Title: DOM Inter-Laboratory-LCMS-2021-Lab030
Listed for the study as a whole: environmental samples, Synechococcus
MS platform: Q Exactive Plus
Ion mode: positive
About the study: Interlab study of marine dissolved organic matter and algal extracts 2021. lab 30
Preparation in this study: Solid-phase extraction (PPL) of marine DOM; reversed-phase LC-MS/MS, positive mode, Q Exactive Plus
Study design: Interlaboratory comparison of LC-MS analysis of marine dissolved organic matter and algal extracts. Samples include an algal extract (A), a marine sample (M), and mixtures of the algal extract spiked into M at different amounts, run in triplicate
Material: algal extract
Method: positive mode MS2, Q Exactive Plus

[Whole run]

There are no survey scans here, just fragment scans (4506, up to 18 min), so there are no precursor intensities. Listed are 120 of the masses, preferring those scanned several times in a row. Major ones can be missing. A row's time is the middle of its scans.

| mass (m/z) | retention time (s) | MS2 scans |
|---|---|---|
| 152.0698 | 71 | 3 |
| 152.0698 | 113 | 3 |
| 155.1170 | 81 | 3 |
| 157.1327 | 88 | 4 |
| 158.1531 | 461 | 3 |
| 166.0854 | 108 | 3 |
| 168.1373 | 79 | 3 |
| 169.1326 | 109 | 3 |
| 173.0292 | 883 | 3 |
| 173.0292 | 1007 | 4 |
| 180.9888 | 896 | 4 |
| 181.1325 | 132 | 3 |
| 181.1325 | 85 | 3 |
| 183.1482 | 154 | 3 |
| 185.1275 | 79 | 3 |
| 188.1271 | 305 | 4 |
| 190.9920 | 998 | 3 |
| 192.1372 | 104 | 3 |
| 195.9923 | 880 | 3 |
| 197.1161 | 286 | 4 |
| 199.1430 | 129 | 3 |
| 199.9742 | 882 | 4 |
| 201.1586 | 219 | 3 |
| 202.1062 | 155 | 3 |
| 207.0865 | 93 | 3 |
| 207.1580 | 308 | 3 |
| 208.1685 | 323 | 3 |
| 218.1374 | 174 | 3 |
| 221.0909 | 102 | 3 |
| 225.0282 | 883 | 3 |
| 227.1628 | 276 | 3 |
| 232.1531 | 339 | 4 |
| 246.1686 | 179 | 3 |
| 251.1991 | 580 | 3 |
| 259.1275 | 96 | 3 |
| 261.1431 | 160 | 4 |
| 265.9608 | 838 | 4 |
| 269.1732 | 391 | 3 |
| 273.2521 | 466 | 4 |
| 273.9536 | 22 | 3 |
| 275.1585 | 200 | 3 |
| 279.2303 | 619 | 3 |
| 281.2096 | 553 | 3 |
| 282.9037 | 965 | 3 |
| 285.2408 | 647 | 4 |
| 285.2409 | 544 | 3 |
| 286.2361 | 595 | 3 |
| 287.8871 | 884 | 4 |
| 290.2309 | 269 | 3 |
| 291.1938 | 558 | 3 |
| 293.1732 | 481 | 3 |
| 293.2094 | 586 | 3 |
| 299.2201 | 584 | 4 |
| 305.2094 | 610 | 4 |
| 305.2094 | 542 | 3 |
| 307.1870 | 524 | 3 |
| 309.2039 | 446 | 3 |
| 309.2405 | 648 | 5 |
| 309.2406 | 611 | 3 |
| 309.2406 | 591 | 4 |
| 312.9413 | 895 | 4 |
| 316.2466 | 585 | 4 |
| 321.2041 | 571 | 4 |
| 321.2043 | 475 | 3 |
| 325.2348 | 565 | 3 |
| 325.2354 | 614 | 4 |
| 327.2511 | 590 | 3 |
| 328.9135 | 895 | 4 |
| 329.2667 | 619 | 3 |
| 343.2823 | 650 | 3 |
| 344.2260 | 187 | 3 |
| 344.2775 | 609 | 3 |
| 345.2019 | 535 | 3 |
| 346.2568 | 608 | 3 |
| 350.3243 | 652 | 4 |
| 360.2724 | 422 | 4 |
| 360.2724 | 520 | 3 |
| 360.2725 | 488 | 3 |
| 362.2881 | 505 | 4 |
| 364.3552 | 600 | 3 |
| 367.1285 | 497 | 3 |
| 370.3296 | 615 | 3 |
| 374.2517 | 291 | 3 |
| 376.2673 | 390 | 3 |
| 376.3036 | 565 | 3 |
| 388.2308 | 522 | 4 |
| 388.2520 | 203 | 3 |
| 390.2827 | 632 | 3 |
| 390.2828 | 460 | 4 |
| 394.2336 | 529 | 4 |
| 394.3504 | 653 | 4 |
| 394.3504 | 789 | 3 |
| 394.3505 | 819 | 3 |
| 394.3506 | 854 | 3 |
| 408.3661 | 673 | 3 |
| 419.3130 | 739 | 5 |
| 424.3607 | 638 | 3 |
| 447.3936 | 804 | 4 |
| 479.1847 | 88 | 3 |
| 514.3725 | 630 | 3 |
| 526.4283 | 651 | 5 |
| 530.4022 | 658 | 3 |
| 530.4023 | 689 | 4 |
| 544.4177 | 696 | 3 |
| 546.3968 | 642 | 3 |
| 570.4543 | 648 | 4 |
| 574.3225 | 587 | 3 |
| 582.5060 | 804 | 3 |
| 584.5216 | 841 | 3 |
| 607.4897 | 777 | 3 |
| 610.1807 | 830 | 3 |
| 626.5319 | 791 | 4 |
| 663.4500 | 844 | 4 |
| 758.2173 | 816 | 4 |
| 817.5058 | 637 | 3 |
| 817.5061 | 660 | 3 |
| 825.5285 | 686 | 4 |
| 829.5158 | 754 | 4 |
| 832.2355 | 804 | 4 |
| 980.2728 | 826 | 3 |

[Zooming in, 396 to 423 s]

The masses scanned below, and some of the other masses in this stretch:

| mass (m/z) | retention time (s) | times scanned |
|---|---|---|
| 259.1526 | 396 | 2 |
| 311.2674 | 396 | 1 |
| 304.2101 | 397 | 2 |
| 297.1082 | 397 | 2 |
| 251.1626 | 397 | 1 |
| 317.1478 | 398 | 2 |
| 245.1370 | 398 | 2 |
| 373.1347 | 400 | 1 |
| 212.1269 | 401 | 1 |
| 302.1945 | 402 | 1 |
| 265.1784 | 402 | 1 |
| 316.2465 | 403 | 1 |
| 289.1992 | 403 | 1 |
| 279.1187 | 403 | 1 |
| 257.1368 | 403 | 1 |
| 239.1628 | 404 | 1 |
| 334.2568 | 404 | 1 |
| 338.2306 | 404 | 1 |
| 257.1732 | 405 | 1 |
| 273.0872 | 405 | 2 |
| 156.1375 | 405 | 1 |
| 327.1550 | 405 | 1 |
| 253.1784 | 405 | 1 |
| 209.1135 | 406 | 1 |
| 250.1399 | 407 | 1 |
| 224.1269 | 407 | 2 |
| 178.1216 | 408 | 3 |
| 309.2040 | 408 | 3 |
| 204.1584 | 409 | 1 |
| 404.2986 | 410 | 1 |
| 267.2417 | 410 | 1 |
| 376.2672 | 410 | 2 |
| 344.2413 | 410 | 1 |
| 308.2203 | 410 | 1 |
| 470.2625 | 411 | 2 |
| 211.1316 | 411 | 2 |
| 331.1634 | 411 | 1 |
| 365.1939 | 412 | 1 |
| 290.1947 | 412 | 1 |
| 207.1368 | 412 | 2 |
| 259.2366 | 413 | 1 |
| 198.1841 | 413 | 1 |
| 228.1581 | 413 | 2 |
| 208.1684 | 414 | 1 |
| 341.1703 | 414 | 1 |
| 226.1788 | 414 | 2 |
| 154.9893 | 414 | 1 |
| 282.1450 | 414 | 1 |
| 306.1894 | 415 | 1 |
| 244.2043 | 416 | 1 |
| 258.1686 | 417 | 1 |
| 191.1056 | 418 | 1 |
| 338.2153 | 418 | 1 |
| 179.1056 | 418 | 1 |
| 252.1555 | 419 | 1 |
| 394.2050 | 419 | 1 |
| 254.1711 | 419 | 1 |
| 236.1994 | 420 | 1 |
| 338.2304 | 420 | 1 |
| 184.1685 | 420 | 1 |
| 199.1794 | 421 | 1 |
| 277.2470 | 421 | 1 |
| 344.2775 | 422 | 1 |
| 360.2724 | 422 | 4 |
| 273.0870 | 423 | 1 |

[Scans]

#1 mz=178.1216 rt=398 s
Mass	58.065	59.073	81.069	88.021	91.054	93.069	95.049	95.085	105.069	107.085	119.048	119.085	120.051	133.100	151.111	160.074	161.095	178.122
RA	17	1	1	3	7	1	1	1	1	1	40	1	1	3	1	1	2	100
Ion formula C11H16NO+; adduct and structure open. Estimated probability 1.00. Class: Benzene and substituted derivatives.
Fragment ions:
58.065: C3H8N+ (C8H8O lost)
91.054: C7H7+ (C4H9NO lost)
119.048: C8H7O+ (C3H9N lost)
133.100: C10H13+ (CH3NO lost)
161.095: C11H13O+ (NH3 lost)
178.122: C11H16NO+ precursor
Ranked candidates for C11H16NO [M]+:
(3-formylphenyl)methyl-trimethylazanium, C[N+](C)(C)Cc1cccc(C=O)c1 18%
(2-formylphenyl)methyl-trimethylazanium, C[N+](C)(C)Cc1ccccc1C=O 18%
trimethyl(phenacyl)azanium, C[N+](C)(C)CC(=O)c1ccccc1 16%
(4-formylphenyl)methyl-trimethylazanium, C[N+](C)(C)Cc1ccc(C=O)cc1 4%
other 44%

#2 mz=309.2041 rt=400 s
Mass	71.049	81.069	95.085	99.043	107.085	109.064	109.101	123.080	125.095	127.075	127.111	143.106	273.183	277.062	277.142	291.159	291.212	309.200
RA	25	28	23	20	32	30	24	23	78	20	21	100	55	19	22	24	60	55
Neutral losses: 2 H2O to 273.183. Low-mass fragments fit 143.106 C8H15O2+, 127.111 C8H15O+, 127.075 C7H11O2+, 125.095 C8H13O+, 123.080 C8H11O+, 109.101 C8H13+, 109.064 C7H9O+, 107.085 C8H11+, 99.043 C5H7O2+, 95.085 C7H11+, 81.069 C6H9+, 71.049 C4H7O+.

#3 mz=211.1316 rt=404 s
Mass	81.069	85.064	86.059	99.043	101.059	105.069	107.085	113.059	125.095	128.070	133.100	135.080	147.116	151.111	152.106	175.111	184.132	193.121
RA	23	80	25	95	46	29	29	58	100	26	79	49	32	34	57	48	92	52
Neutral losses: H2O to 193.121, 2 H2O to 175.111, C2H4O2 to 151.111, CH2O2 + H2O to 147.116. Low-mass fragments fit 152.106 C9H14NO+, 151.111 C10H15O+, 147.116 C11H15+, 135.080 C9H11O+, 133.100 C10H13+, 125.095 C8H13O+, 113.059 C6H9O2+, 107.085 C8H11+, 105.069 C8H9+, 101.059 C5H9O2+, 99.043 C5H7O2+, 85.064 C5H9O+, 81.069 C6H9+.

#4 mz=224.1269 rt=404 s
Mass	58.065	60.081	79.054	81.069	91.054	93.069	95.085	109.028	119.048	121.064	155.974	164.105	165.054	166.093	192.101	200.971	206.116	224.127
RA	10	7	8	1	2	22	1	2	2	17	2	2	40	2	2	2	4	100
Ion formula C12H18NO3+; adduct and structure open. Estimated probability 1.00.
Fragment ions:
58.065: C3H8N+ (C9H10O3 lost)
60.081: C3H10N+ (C9H8O3 lost)
79.054: C6H7+ (C6H11NO3 lost)
91.054: C7H7+ (C5H11NO3 lost)
93.069: C7H9+ (C5H9NO3 lost)
109.028: C6H5O2+ (C6H13NO lost)
119.048: C8H7O+ (C4H11NO2 lost)
121.064: C8H9O+ (C4H9NO2 lost)
164.105: C10H14NO+ (C2H4O2 lost)
165.054: C9H9O3+ (C3H9N lost)
192.101: C11H14NO2+ (CH4O lost)
206.116: C12H16NO2+ (H2O lost)
224.127: C12H18NO3+ precursor

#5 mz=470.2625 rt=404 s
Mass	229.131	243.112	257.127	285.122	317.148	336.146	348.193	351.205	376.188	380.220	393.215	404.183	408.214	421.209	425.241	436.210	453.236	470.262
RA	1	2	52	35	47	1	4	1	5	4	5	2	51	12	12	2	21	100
Ion formula C26H36N3O5+; adduct and structure open. Estimated probability 0.92.
Fragment ions:
257.127: C15H17N2O2+
285.122: C16H17N2O3+ (C10H19NO2 lost)
317.148: C17H21N2O4+ (C9H15NO lost)
348.193: C23H26NO2+ (C3H10N2O3 lost)
376.188: C24H26NO3+
380.220: C24H30NO3+ (C2H6N2O2 lost)
393.215: C24H29N2O3+ (C2H7NO2 lost)
408.214: C25H30NO4+ (CH6N2O lost)
421.209: C25H29N2O4+
425.241: C25H33N2O4+ (CH3NO lost)
453.236: C26H33N2O5+ (NH3 lost)
470.262: C26H36N3O5+ precursor

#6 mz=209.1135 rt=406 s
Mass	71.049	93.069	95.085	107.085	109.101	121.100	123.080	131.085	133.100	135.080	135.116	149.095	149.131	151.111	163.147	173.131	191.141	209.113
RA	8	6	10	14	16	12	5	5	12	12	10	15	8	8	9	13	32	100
Likely formula C10H18O3 ([M+Na]+, ion C10H18NaO3+). Estimated probability 0.74.
Fragment ions:
71.049: C4H7O+ (C6H11NaO2 lost)
93.069: C7H9+
95.085: C7H11+ (C3H7NaO3 lost)
107.085: C8H11+
109.101: C8H13+ (C2H5NaO3 lost)
121.100: C9H13+
123.080: C8H11O+
131.085: C10H11+
133.100: C10H13+
135.080: C9H11O+
135.116: C10H15+
149.095: C10H13O+
151.111: C10H15O+
209.113: C10H18NaO3+ precursor

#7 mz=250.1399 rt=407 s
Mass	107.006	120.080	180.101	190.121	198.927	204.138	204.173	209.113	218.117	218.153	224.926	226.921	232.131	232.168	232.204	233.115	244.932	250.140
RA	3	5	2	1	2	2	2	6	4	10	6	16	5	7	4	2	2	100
Ion formula probably C12H21NNaO3+. This ion alone may not settle the call.

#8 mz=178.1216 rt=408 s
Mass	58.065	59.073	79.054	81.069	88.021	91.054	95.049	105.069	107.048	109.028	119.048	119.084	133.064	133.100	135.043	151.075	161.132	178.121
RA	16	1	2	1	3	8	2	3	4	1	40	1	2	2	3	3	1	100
Ion formula C11H16NO+; adduct and structure open. Estimated probability 1.00.
Fragment ions:
58.065: C3H8N+ (C8H8O lost)
79.054: C6H7+ (C5H9NO lost)
91.054: C7H7+ (C4H9NO lost)
95.049: C6H7O+ (C5H9N lost)
105.069: C8H9+ (C3H7NO lost)
107.048: C7H7O+ (C4H9N lost)
119.048: C8H7O+ (C3H9N lost)
133.064: C9H9O+ (C2H7N lost)
133.100: C10H13+ (CH3NO lost)
178.121: C11H16NO+ precursor
Ranked candidates for C11H16NO [M]+:
(3-formylphenyl)methyl-trimethylazanium, C[N+](C)(C)Cc1cccc(C=O)c1 17%
(2-formylphenyl)methyl-trimethylazanium, C[N+](C)(C)Cc1ccccc1C=O 17%
trimethyl(phenacyl)azanium, C[N+](C)(C)CC(=O)c1ccccc1 16%
(4-formylphenyl)methyl-trimethylazanium, C[N+](C)(C)Cc1ccc(C=O)cc1 4%
other 46%

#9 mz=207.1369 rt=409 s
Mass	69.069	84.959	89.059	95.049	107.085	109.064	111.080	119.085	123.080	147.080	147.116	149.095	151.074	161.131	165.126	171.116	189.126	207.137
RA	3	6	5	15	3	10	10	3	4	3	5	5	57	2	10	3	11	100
Ion formula C13H19O2+; adduct and structure open. Estimated probability 1.00.
Fragment ions:
69.069: C5H9+ (C8H10O2 lost)
95.049: C6H7O+ (C7H12O lost)
107.085: C8H11+ (C5H8O2 lost)
109.064: C7H9O+ (C6H10O lost)
111.080: C7H11O+ (C6H8O lost)
119.085: C9H11+ (C4H8O2 lost)
123.080: C8H11O+ (C5H8O lost)
147.080: C10H11O+ (C3H8O lost)
147.116: C11H15+ (C2H4O2 lost)
149.095: C10H13O+ (C3H6O lost)
151.074: C9H11O2+ (C4H8 lost)
161.131: C12H17+ (CH2O2 lost)
165.126: C11H17O+ (C2H2O lost)
171.116: C13H15+ (2 H2O lost)
189.126: C13H17O+ (H2O lost)
207.137: C13H19O2+ precursor

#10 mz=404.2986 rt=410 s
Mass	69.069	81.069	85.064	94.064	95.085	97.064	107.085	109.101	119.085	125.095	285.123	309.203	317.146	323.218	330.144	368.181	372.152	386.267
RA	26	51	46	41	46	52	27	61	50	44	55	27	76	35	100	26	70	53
Low-mass fragments fit 125.095 C8H13O+, 119.085 C9H11+, 109.101 C8H13+, 107.085 C8H11+, 97.064 C6H9O+, 95.085 C7H11+, 94.064 C6H8N+, 85.064 C5H9O+, 81.069 C6H9+, 69.069 C5H9+.

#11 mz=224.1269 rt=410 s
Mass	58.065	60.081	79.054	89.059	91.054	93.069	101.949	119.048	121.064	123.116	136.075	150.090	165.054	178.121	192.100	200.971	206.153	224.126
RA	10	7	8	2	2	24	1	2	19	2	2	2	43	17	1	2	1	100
Ion formula C12H18NO3+; adduct and structure open. Estimated probability 1.00.
Fragment ions:
58.065: C3H8N+ (C9H10O3 lost)
60.081: C3H10N+ (C9H8O3 lost)
79.054: C6H7+ (C6H11NO3 lost)
91.054: C7H7+ (C5H11NO3 lost)
93.069: C7H9+ (C5H9NO3 lost)
119.048: C8H7O+ (C4H11NO2 lost)
121.064: C8H9O+ (C4H9NO2 lost)
123.116: C9H15+ (C3H3NO3 lost)
136.075: C8H10NO+ (C4H8O2 lost)
150.090: C9H12NO+ (C3H6O2 lost)
165.054: C9H9O3+ (C3H9N lost)
178.121: C11H16NO+ (CH2O2 lost)
224.126: C12H18NO3+ precursor

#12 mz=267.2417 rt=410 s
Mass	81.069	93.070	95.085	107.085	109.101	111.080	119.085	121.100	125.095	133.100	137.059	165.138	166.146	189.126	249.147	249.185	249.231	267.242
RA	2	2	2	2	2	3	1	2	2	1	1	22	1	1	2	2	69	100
Ion formula C16H31N2O+; adduct and structure open. Estimated probability 0.95.
Fragment ions:
111.080: C7H11O+ (C9H20N2 lost)
165.138: C10H17N2+ (C6H14O lost)
249.231: C16H29N2+ (H2O lost)
267.242: C16H31N2O+ precursor

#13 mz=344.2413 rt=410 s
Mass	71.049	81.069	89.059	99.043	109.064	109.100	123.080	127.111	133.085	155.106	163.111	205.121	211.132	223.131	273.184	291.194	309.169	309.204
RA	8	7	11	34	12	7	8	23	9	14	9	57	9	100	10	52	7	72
Likely formula C18H30O5 ([M+NH4]+, ion C18H34NO5+). Estimated probability 0.91.
Fragment ions:
71.049: C4H7O+
81.069: C6H9+
99.043: C5H7O2+
109.064: C7H9O+
109.100: C8H13+
123.080: C8H11O+
127.111: C8H15O+
155.106: C9H15O2+ (C9H19NO3 lost)
163.111: C11H15O+
211.132: C12H19O3+ (C6H15NO2 lost)
273.184: C18H25O2+
291.194: C18H27O3+ (2 H2O + NH3 lost)
309.204: C18H29O4+ (H2O + NH3 lost)

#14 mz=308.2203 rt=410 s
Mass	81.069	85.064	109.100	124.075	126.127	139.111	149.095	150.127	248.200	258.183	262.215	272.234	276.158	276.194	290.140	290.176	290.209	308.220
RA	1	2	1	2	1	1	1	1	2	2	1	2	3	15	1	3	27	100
Ion formula C18H30NO3+; adduct and structure open. Estimated probability 0.98.
Fragment ions:
81.069: C6H9+
85.064: C5H9O+
109.100: C8H13+ (C10H17NO3 lost)
124.075: C7H10NO+ (C11H20O2 lost)
126.127: C8H16N+ (C10H14O3 lost)
139.111: C9H15O+ (C9H15NO2 lost)
149.095: C10H13O+ (C8H17NO2 lost)
150.127: C10H16N+ (C8H14O3 lost)
248.200: C16H26NO+ (C2H4O2 lost)
258.183: C17H24NO+
262.215: C17H28NO+ (CH2O2 lost)
276.194: C17H26NO2+ (CH4O lost)
290.209: C18H28NO2+ (H2O lost)
308.220: C18H30NO3+ precursor

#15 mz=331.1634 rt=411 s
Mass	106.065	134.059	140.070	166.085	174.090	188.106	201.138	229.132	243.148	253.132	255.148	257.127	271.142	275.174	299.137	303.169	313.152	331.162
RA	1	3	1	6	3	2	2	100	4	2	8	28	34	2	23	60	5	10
Likely formula C18H22N2O4 ([M+H]+, ion C18H23N2O4+). Estimated probability 0.87.
Fragment ions:
166.085: C9H12NO2+ (C9H11NO2 lost)
229.132: C14H17N2O+ (C4H6O3 lost)
243.148: C15H19N2O+ (C3H4O3 lost)
255.148: C16H19N2O+ (C2H4O3 lost)
257.127: C15H17N2O2+ (C3H6O2 lost)
271.142: C16H19N2O2+ (C2H4O2 lost)
299.137: C17H19N2O3+ (CH4O lost)
303.169: C17H23N2O3+ (CO lost)
313.152: C18H21N2O3+ (H2O lost)
331.162: C18H23N2O4+ precursor

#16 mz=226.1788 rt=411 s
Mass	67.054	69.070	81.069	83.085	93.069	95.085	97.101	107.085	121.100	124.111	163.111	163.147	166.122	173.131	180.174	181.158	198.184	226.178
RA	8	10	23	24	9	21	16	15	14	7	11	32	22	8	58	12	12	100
Ion formula C13H24NO2+; adduct and structure open. Estimated probability 1.00.
Fragment ions:
67.054: C5H7+ (C8H17NO2 lost)
69.070: C5H9+ (C8H15NO2 lost)
81.069: C6H9+ (C7H15NO2 lost)
83.085: C6H11+ (C7H13NO2 lost)
93.069: C7H9+ (C6H15NO2 lost)
95.085: C7H11+ (C6H13NO2 lost)
97.101: C7H13+ (C6H11NO2 lost)
107.085: C8H11+ (C5H13NO2 lost)
121.100: C9H13+ (C4H11NO2 lost)
124.111: C8H14N+ (C5H10O2 lost)
163.111: C11H15O+
163.147: C12H19+ (CH5NO2 lost)
166.122: C10H16NO+ (C3H8O lost)
173.131: C13H17+ (2 H2O + NH3 lost)
180.174: C12H22N+ (CH2O2 lost)
181.158: C12H21O+ (CH3NO lost)
198.184: C12H24NO+ (CO lost)
226.178: C13H24NO2+ precursor

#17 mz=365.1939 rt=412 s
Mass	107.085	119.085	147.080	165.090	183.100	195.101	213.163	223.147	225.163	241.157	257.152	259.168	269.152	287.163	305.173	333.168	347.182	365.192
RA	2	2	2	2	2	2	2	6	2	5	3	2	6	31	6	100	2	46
Likely formula C20H28O6 ([M+H]+, ion C20H29O6+). Estimated probability 0.98.
Fragment ions:
223.147: C17H19+
241.157: C17H21O+ (C3H8O5 lost)
269.152: C18H21O2+
287.163: C18H23O3+ (C2H6O3 lost)
305.173: C18H25O4+ (C2H4O2 lost)
333.168: C19H25O5+ (CH4O lost)
365.192: C20H29O6+ precursor

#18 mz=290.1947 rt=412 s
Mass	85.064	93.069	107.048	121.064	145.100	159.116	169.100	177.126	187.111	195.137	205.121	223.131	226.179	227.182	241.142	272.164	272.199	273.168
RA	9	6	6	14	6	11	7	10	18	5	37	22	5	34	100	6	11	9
Likely formula C14H24O5 ([M+NH4]+, ion C14H28NO5+). Estimated probability 0.93.
Fragment ions:
85.064: C5H9O+
93.069: C7H9+
107.048: C7H7O+
121.064: C8H9O+
145.100: C11H13+
159.116: C12H15+
177.126: C12H17O+
187.111: C13H15O+
195.137: C12H19O2+
205.121: C13H17O2+
223.131: C13H19O3+
226.179: C13H24NO2+ (CH2O2 + H2O lost)
241.142: C13H21O4+
273.168: C14H25O5+ (NH3 lost)

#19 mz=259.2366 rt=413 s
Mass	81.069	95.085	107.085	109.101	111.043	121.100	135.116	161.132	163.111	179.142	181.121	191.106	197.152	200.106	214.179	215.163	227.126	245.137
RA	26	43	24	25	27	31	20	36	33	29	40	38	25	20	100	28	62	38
Ion formula probably C14H31N2O2+. The call may need more than this one scan. Estimated probability 0.63.
Fragment ions:
81.069: C6H9+
95.085: C7H11+
107.085: C8H11+
109.101: C8H13+
111.043: C6H7O2+
121.100: C9H13+
135.116: C10H15+
214.179: C12H24NO2+ (C2H7N lost)

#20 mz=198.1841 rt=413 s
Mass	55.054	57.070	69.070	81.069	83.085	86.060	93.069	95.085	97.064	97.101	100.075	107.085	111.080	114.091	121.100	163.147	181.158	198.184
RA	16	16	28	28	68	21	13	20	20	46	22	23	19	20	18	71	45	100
Ion formula C12H24NO+; adduct and structure open. Estimated probability 1.00.
Fragment ions:
55.054: C4H7+ (C8H17NO lost)
57.070: C4H9+ (C8H15NO lost)
69.070: C5H9+ (C7H15NO lost)
81.069: C6H9+ (C6H15NO lost)
83.085: C6H11+ (C6H13NO lost)
86.060: C4H8NO+ (C8H16 lost)
93.069: C7H9+
95.085: C7H11+ (C5H13NO lost)
97.064: C6H9O+ (C6H15N lost)
97.101: C7H13+ (C5H11NO lost)
100.075: C5H10NO+ (C7H14 lost)
107.085: C8H11+
111.080: C7H11O+ (C5H13N lost)
114.091: C6H12NO+ (C6H12 lost)
121.100: C9H13+
163.147: C12H19+ (H2O + NH3 lost)
181.158: C12H21O+ (NH3 lost)
198.184: C12H24NO+ precursor

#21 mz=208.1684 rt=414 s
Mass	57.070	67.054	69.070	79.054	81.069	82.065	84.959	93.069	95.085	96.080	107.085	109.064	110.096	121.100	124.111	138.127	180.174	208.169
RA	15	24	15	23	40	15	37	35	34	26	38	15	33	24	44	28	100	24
Ion formula C13H22NO+; adduct and structure open. Estimated probability 0.97.
Fragment ions:
57.070: C4H9+ (C9H13NO lost)
67.054: C5H7+ (C8H15NO lost)
69.070: C5H9+ (C8H13NO lost)
79.054: C6H7+ (C7H15NO lost)
81.069: C6H9+ (C7H13NO lost)
82.065: C5H8N+ (C8H14O lost)
93.069: C7H9+ (C6H13NO lost)
95.085: C7H11+ (C6H11NO lost)
96.080: C6H10N+ (C7H12O lost)
107.085: C8H11+ (C5H11NO lost)
109.064: C7H9O+ (C6H13N lost)
110.096: C7H12N+ (C6H10O lost)
121.100: C9H13+ (C4H9NO lost)
124.111: C8H14N+ (C5H8O lost)
138.127: C9H16N+ (C4H6O lost)
180.174: C12H22N+ (CO lost)
208.169: C13H22NO+ precursor

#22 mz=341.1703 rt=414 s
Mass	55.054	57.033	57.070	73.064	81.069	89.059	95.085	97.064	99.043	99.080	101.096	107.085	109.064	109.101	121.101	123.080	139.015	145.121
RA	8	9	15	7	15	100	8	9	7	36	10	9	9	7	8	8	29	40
Ion formula probably C14H30O7P+. Estimated probability 0.75.
Fragment ions:
55.054: C4H7+
57.033: C3H5O+
57.070: C4H9+
73.064: C4H9O+
81.069: C6H9+
89.059: C4H9O2+
95.085: C7H11+
97.064: C6H9O+
99.043: C5H7O2+
99.080: C6H11O+
101.096: C6H13O+
107.085: C8H11+
109.064: C7H9O+
109.101: C8H13+
121.101: C9H13+
123.080: C8H11O+
139.015: C3H8O4P+
145.121: C8H17O2+ (C6H13O5P lost)

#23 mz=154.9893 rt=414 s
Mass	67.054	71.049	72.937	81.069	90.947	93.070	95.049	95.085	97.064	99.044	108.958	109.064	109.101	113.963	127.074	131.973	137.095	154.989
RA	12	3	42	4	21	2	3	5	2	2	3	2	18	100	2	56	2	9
Likely inorganic or metal-containing ion. Estimated probability 0.80.

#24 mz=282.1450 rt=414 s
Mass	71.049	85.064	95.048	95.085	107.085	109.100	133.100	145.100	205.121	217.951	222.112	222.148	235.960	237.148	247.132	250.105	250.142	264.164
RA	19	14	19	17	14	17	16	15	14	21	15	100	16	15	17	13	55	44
Low-mass fragments fit 145.100 C11H13+, 133.100 C10H13+, 109.100 C8H13+, 107.085 C8H11+, 95.085 C7H11+, 95.048 C6H7O+, 85.064 C5H9O+, 71.049 C4H7O+.

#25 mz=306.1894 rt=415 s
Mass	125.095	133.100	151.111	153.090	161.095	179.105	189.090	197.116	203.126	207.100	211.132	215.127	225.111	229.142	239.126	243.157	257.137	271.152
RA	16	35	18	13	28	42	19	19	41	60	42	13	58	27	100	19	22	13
Likely formula C14H24O6 ([M+NH4]+, ion C14H28NO6+). Estimated probability 1.00.
Fragment ions:
125.095: C8H13O+ (C6H15NO5 lost)
133.100: C10H13+
151.111: C10H15O+
153.090: C9H13O2+
161.095: C11H13O+
179.105: C11H15O2+
189.090: C12H13O2+
197.116: C11H17O3+
203.126: C10H19O4+ (C4H9NO2 lost)
207.100: C12H15O3+
211.132: C12H19O3+
215.127: C11H19O4+ (C3H9NO2 lost)
225.111: C12H17O4+
229.142: C12H21O4+ (C2H7NO2 lost)
239.126: C13H19O4+
243.157: C13H23O4+ (CH5NO2 lost)
257.137: C13H21O5+
271.152: C14H23O5+ (H2O + NH3 lost)

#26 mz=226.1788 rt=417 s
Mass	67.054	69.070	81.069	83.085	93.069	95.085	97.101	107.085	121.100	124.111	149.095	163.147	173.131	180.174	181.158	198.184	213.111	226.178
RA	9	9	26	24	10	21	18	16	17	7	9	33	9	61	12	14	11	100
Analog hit: FA 13:1;O2 | [M+H-H2O]+ | delta -0.9840 | +HN -O. (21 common, 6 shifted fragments) Ion formula C13H24NO2+. The formula is firmer than the structure.
Fragment ions:
67.054: C5H7+ (C8H17NO2 lost)
69.070: C5H9+ (C8H15NO2 lost)
81.069: C6H9+ (C7H15NO2 lost)
83.085: C6H11+ (C7H13NO2 lost)
93.069: C7H9+ (C6H15NO2 lost)
95.085: C7H11+ (C6H13NO2 lost)
97.101: C7H13+ (C6H11NO2 lost)
107.085: C8H11+ (C5H13NO2 lost)
121.100: C9H13+ (C4H11NO2 lost)
124.111: C8H14N+ (C5H10O2 lost)
163.147: C12H19+ (CH5NO2 lost)
180.174: C12H22N+ (CH2O2 lost)
181.158: C12H21O+ (CH3NO lost)
226.178: C13H24NO2+ precursor

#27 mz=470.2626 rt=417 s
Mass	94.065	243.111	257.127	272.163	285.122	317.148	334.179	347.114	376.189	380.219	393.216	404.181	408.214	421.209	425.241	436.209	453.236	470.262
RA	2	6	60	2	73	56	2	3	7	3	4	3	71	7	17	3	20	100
Ion formula C26H36N3O5+; adduct and structure open. Estimated probability 0.92.
Fragment ions:
243.111: C14H15N2O2+
257.127: C15H17N2O2+
285.122: C16H17N2O3+ (C10H19NO2 lost)
317.148: C17H21N2O4+ (C9H15NO lost)
376.189: C24H26NO3+
393.216: C24H29N2O3+ (C2H7NO2 lost)
408.214: C25H30NO4+ (CH6N2O lost)
421.209: C25H29N2O4+
425.241: C25H33N2O4+ (CH3NO lost)
453.236: C26H33N2O5+ (NH3 lost)
470.262: C26H36N3O5+ precursor

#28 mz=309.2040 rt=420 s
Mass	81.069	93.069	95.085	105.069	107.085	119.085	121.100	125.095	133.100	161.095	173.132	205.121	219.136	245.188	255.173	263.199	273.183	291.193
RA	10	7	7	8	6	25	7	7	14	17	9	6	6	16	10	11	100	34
Elutes with scan 13, and together they fit one molecule, C18H30O5, as [M+NH4]+ there and [M+H-H2O]+ here. The ion is then C18H29O4+.
Fragment ions:
81.069: C6H9+
93.069: C7H9+
95.085: C7H11+
105.069: C8H9+
107.085: C8H11+
119.085: C9H11+ (C9H18O4 lost)
121.100: C9H13+ (C9H16O4 lost)
125.095: C8H13O+ (C10H16O3 lost)
133.100: C10H13+ (C8H16O4 lost)
161.095: C11H13O+ (C7H16O3 lost)
173.132: C13H17+ (C5H12O4 lost)
205.121: C13H17O2+ (C5H12O2 lost)
219.136: C14H19O2+ (C4H10O2 lost)
245.188: C17H25O+ (CH2O2 + H2O lost)
255.173: C18H23O+ (3 H2O lost)
263.199: C17H27O2+ (CH2O2 lost)
273.183: C18H25O2+ (2 H2O lost)
291.193: C18H27O3+ (H2O lost)

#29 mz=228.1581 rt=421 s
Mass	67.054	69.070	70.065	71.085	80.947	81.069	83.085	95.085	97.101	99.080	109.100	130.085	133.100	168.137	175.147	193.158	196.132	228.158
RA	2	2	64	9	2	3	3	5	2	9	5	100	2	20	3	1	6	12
Likely formula C12H21NO3 ([M+H]+, ion C12H22NO3+). Estimated probability 0.91. Class: Carboxylic acids and derivatives.
Fragment ions:
70.065: C4H8N+ (C8H14O3 lost)
71.085: C5H11+ (C7H11NO3 lost)
95.085: C7H11+ (C5H11NO3 lost)
99.080: C6H11O+ (C6H11NO2 lost)
109.100: C8H13+ (C4H9NO3 lost)
130.085: C6H12NO2+ (C6H10O lost)
168.137: C10H18NO+ (C2H4O2 lost)
196.132: C11H18NO2+ (CH4O lost)
228.158: C12H22NO3+ precursor

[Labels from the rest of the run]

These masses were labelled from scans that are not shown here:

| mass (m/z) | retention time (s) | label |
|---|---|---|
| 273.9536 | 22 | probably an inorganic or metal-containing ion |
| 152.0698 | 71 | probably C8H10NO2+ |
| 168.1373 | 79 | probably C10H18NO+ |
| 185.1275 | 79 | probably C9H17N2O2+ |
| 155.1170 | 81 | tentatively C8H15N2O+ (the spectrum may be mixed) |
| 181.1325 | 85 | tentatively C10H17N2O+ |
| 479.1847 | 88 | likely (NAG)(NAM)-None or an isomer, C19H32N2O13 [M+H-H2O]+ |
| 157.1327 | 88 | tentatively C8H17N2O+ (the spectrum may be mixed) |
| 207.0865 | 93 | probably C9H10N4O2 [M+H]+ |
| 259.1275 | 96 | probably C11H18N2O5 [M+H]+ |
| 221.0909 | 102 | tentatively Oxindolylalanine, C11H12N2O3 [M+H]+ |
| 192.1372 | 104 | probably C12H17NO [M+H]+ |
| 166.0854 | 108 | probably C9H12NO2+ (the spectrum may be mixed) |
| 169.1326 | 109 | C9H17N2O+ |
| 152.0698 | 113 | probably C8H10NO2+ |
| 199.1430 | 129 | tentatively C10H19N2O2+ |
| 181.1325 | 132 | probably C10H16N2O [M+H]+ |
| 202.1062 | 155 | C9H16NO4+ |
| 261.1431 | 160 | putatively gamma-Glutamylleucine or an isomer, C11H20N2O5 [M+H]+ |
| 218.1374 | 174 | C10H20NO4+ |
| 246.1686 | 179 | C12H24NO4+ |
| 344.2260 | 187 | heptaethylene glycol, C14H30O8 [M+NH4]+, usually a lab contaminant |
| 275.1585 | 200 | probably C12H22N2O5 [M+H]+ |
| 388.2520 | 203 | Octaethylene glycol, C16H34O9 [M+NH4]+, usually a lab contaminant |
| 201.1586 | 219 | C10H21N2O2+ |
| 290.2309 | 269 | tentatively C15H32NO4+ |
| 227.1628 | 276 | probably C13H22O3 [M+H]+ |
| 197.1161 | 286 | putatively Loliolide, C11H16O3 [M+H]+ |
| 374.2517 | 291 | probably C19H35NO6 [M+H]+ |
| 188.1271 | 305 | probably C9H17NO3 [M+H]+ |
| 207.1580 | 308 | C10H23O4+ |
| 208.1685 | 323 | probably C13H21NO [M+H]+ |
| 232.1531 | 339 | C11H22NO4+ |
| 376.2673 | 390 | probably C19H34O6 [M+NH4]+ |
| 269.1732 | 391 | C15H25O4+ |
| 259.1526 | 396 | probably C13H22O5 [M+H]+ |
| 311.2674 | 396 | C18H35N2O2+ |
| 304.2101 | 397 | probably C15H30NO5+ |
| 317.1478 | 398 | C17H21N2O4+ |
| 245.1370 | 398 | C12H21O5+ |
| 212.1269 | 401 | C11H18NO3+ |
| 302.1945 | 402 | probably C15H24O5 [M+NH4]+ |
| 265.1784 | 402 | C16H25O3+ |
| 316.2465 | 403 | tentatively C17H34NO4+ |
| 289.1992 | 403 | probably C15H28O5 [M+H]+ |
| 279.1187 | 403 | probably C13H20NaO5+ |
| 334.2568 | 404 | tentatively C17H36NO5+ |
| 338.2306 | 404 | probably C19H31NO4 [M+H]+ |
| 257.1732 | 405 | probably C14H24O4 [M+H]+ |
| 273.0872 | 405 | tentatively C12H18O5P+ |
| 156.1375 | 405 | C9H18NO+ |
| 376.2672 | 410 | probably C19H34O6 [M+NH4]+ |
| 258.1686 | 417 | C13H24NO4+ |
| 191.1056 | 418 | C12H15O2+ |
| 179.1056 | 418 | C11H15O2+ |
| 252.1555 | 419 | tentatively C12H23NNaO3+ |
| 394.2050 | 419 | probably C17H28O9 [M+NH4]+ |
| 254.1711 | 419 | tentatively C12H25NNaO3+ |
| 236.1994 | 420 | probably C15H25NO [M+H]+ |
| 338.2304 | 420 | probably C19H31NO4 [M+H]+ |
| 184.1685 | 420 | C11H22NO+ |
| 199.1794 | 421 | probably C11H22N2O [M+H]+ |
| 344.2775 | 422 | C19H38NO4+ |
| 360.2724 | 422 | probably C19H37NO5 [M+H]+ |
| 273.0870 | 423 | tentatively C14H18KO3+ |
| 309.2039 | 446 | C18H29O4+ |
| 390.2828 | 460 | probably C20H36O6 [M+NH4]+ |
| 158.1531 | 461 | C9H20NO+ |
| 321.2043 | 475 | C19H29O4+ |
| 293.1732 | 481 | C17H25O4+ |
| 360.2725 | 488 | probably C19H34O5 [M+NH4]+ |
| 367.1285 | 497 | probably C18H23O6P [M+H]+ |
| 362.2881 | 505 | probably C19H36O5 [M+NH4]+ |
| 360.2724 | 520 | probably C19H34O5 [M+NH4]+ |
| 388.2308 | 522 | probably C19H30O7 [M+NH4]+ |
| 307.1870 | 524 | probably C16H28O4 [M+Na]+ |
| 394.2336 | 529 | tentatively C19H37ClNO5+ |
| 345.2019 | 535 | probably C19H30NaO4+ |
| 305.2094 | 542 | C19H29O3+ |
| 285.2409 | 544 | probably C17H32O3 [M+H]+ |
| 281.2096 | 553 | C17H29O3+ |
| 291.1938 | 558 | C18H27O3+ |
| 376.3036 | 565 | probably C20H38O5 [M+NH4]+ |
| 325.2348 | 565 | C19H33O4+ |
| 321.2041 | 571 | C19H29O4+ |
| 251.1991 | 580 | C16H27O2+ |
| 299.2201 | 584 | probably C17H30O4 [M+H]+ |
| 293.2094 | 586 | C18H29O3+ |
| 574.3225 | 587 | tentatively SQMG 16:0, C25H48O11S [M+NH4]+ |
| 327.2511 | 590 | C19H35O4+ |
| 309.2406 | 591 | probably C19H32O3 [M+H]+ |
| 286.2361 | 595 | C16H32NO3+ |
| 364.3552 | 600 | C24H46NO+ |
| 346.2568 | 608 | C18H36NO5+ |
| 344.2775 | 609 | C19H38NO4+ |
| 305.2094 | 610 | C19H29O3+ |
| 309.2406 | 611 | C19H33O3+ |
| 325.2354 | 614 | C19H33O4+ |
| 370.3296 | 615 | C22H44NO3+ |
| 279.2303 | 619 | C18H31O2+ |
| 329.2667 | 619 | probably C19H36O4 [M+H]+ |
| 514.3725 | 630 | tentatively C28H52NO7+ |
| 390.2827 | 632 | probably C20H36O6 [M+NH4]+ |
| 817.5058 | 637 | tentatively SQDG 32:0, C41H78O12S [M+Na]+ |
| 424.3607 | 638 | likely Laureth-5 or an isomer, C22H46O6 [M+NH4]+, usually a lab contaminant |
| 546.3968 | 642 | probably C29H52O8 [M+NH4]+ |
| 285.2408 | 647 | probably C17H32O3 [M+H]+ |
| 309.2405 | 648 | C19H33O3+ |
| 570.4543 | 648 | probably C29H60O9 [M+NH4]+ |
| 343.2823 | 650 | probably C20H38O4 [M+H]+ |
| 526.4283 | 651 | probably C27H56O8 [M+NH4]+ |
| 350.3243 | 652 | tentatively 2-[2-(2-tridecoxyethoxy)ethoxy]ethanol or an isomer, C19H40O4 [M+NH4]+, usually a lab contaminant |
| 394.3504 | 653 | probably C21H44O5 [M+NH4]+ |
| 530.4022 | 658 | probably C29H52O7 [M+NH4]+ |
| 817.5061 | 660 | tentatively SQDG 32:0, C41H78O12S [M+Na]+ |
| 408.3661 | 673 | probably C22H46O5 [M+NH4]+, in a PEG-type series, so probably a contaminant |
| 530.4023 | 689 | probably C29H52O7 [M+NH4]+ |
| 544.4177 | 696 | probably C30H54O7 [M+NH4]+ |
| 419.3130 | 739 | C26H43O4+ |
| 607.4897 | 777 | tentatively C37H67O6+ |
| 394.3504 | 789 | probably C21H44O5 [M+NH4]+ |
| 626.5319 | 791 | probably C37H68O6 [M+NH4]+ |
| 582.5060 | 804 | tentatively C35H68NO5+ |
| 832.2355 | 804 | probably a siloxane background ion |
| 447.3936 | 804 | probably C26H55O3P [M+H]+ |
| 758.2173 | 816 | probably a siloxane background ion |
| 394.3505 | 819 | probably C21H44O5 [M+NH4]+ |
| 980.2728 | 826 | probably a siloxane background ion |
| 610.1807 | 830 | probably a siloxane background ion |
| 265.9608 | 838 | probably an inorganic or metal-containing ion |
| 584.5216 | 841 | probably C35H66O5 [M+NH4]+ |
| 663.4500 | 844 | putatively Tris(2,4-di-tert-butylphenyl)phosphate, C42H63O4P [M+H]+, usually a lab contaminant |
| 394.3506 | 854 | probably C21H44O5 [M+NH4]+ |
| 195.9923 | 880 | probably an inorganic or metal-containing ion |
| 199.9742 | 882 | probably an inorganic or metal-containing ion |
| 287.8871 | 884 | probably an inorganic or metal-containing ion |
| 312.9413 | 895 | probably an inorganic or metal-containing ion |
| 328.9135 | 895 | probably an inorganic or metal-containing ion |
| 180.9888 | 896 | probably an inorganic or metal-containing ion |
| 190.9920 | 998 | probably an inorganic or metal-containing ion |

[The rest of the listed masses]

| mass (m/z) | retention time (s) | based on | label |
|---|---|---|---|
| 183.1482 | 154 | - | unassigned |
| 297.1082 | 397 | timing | probably [M+K]+ of the molecule that gives 259.1526 (C13H22O5) |
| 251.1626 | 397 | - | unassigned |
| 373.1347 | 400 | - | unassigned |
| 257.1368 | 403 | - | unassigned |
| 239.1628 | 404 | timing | probably [M+H-H2O]+ of the molecule that gives 257.1732 (C14H24O4) |
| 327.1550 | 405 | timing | probably [M+K]+ of the molecule that gives 289.1992 (C15H28O5) |
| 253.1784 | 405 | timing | probably [M+H-2H2O]+ of the molecule that gives 289.1992 (C15H28O5) |
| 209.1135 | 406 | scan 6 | probably C10H18O3 [M+Na]+ |
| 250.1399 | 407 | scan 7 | tentatively C12H21NNaO3+ |
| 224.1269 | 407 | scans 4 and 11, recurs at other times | C12H18NO3+ (perhaps background, or a peak's tail) |
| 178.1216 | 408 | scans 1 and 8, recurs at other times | C11H16NO+ (perhaps background, or a peak's tail) |
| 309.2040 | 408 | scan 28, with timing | probably [M+H-H2O]+ of the molecule that gives 344.2413 (C18H30O5) |
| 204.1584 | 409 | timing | probably [M+NH4]+ of the molecule that gives 209.1135 (C10H18O3) |
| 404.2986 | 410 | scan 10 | unassigned |
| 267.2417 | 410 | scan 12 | C16H31N2O+ |
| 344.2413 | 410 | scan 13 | probably C18H30O5 [M+NH4]+ |
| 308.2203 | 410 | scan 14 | C18H30NO3+ |
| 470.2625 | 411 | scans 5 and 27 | C26H36N3O5+ |
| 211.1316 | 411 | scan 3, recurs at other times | unassigned (perhaps background, or a peak's tail) |
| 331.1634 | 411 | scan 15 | probably C18H22N2O4 [M+H]+ |
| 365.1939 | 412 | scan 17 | probably C20H28O6 [M+H]+ |
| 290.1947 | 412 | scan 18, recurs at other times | probably C14H24O5 [M+NH4]+ (perhaps background, or a peak's tail) |
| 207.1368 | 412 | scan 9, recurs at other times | C13H19O2+ (perhaps background, or a peak's tail) |
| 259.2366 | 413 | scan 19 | tentatively C14H31N2O2+ |
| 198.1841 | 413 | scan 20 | C12H24NO+ |
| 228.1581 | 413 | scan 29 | probably C12H21NO3 [M+H]+ |
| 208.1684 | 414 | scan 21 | C13H22NO+ |
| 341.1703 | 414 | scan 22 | tentatively C14H30O7P+ |
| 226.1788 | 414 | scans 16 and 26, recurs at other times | C13H24NO2+ (perhaps background, or a peak's tail) |
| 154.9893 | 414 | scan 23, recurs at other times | probably an inorganic or metal-containing ion (perhaps background, or a peak's tail) |
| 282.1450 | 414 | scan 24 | unassigned |
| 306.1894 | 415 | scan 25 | probably C14H24O6 [M+NH4]+ |
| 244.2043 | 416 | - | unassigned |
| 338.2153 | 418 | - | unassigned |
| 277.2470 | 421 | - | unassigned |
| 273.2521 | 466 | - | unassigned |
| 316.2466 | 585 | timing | probably [M+NH4]+ of the molecule that gives 299.2201 (C17H30O4) |
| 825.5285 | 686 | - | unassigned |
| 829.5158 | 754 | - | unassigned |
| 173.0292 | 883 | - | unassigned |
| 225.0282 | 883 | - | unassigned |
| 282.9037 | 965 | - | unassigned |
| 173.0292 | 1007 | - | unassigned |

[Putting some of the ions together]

- At 396 s, 2 masses probably come from one molecule, C13H22O5: 259.1526 [M+H]+ and 297.1082 [M+K]+.
- At 403 s, 3 masses probably come from one molecule, C15H28O5: 289.1992 [M+H]+, 327.1550 [M+K]+ and 253.1784 [M+H-2H2O]+.
- At 405 s, 2 masses probably come from one molecule, C14H24O4: 257.1732 [M+H]+ and 239.1628 [M+H-H2O]+.
- At 406 s, 2 masses probably come from one molecule, C10H18O3: 209.1135 [M+Na]+ and 204.1584 [M+NH4]+.
- At 410 s, 2 masses probably come from one molecule, C18H30O5: 344.2413 [M+NH4]+ and 309.2040 [M+H-H2O]+.
- At 584 s, 2 masses probably come from one molecule, C17H30O4: 299.2201 [M+H]+ and 316.2466 [M+NH4]+.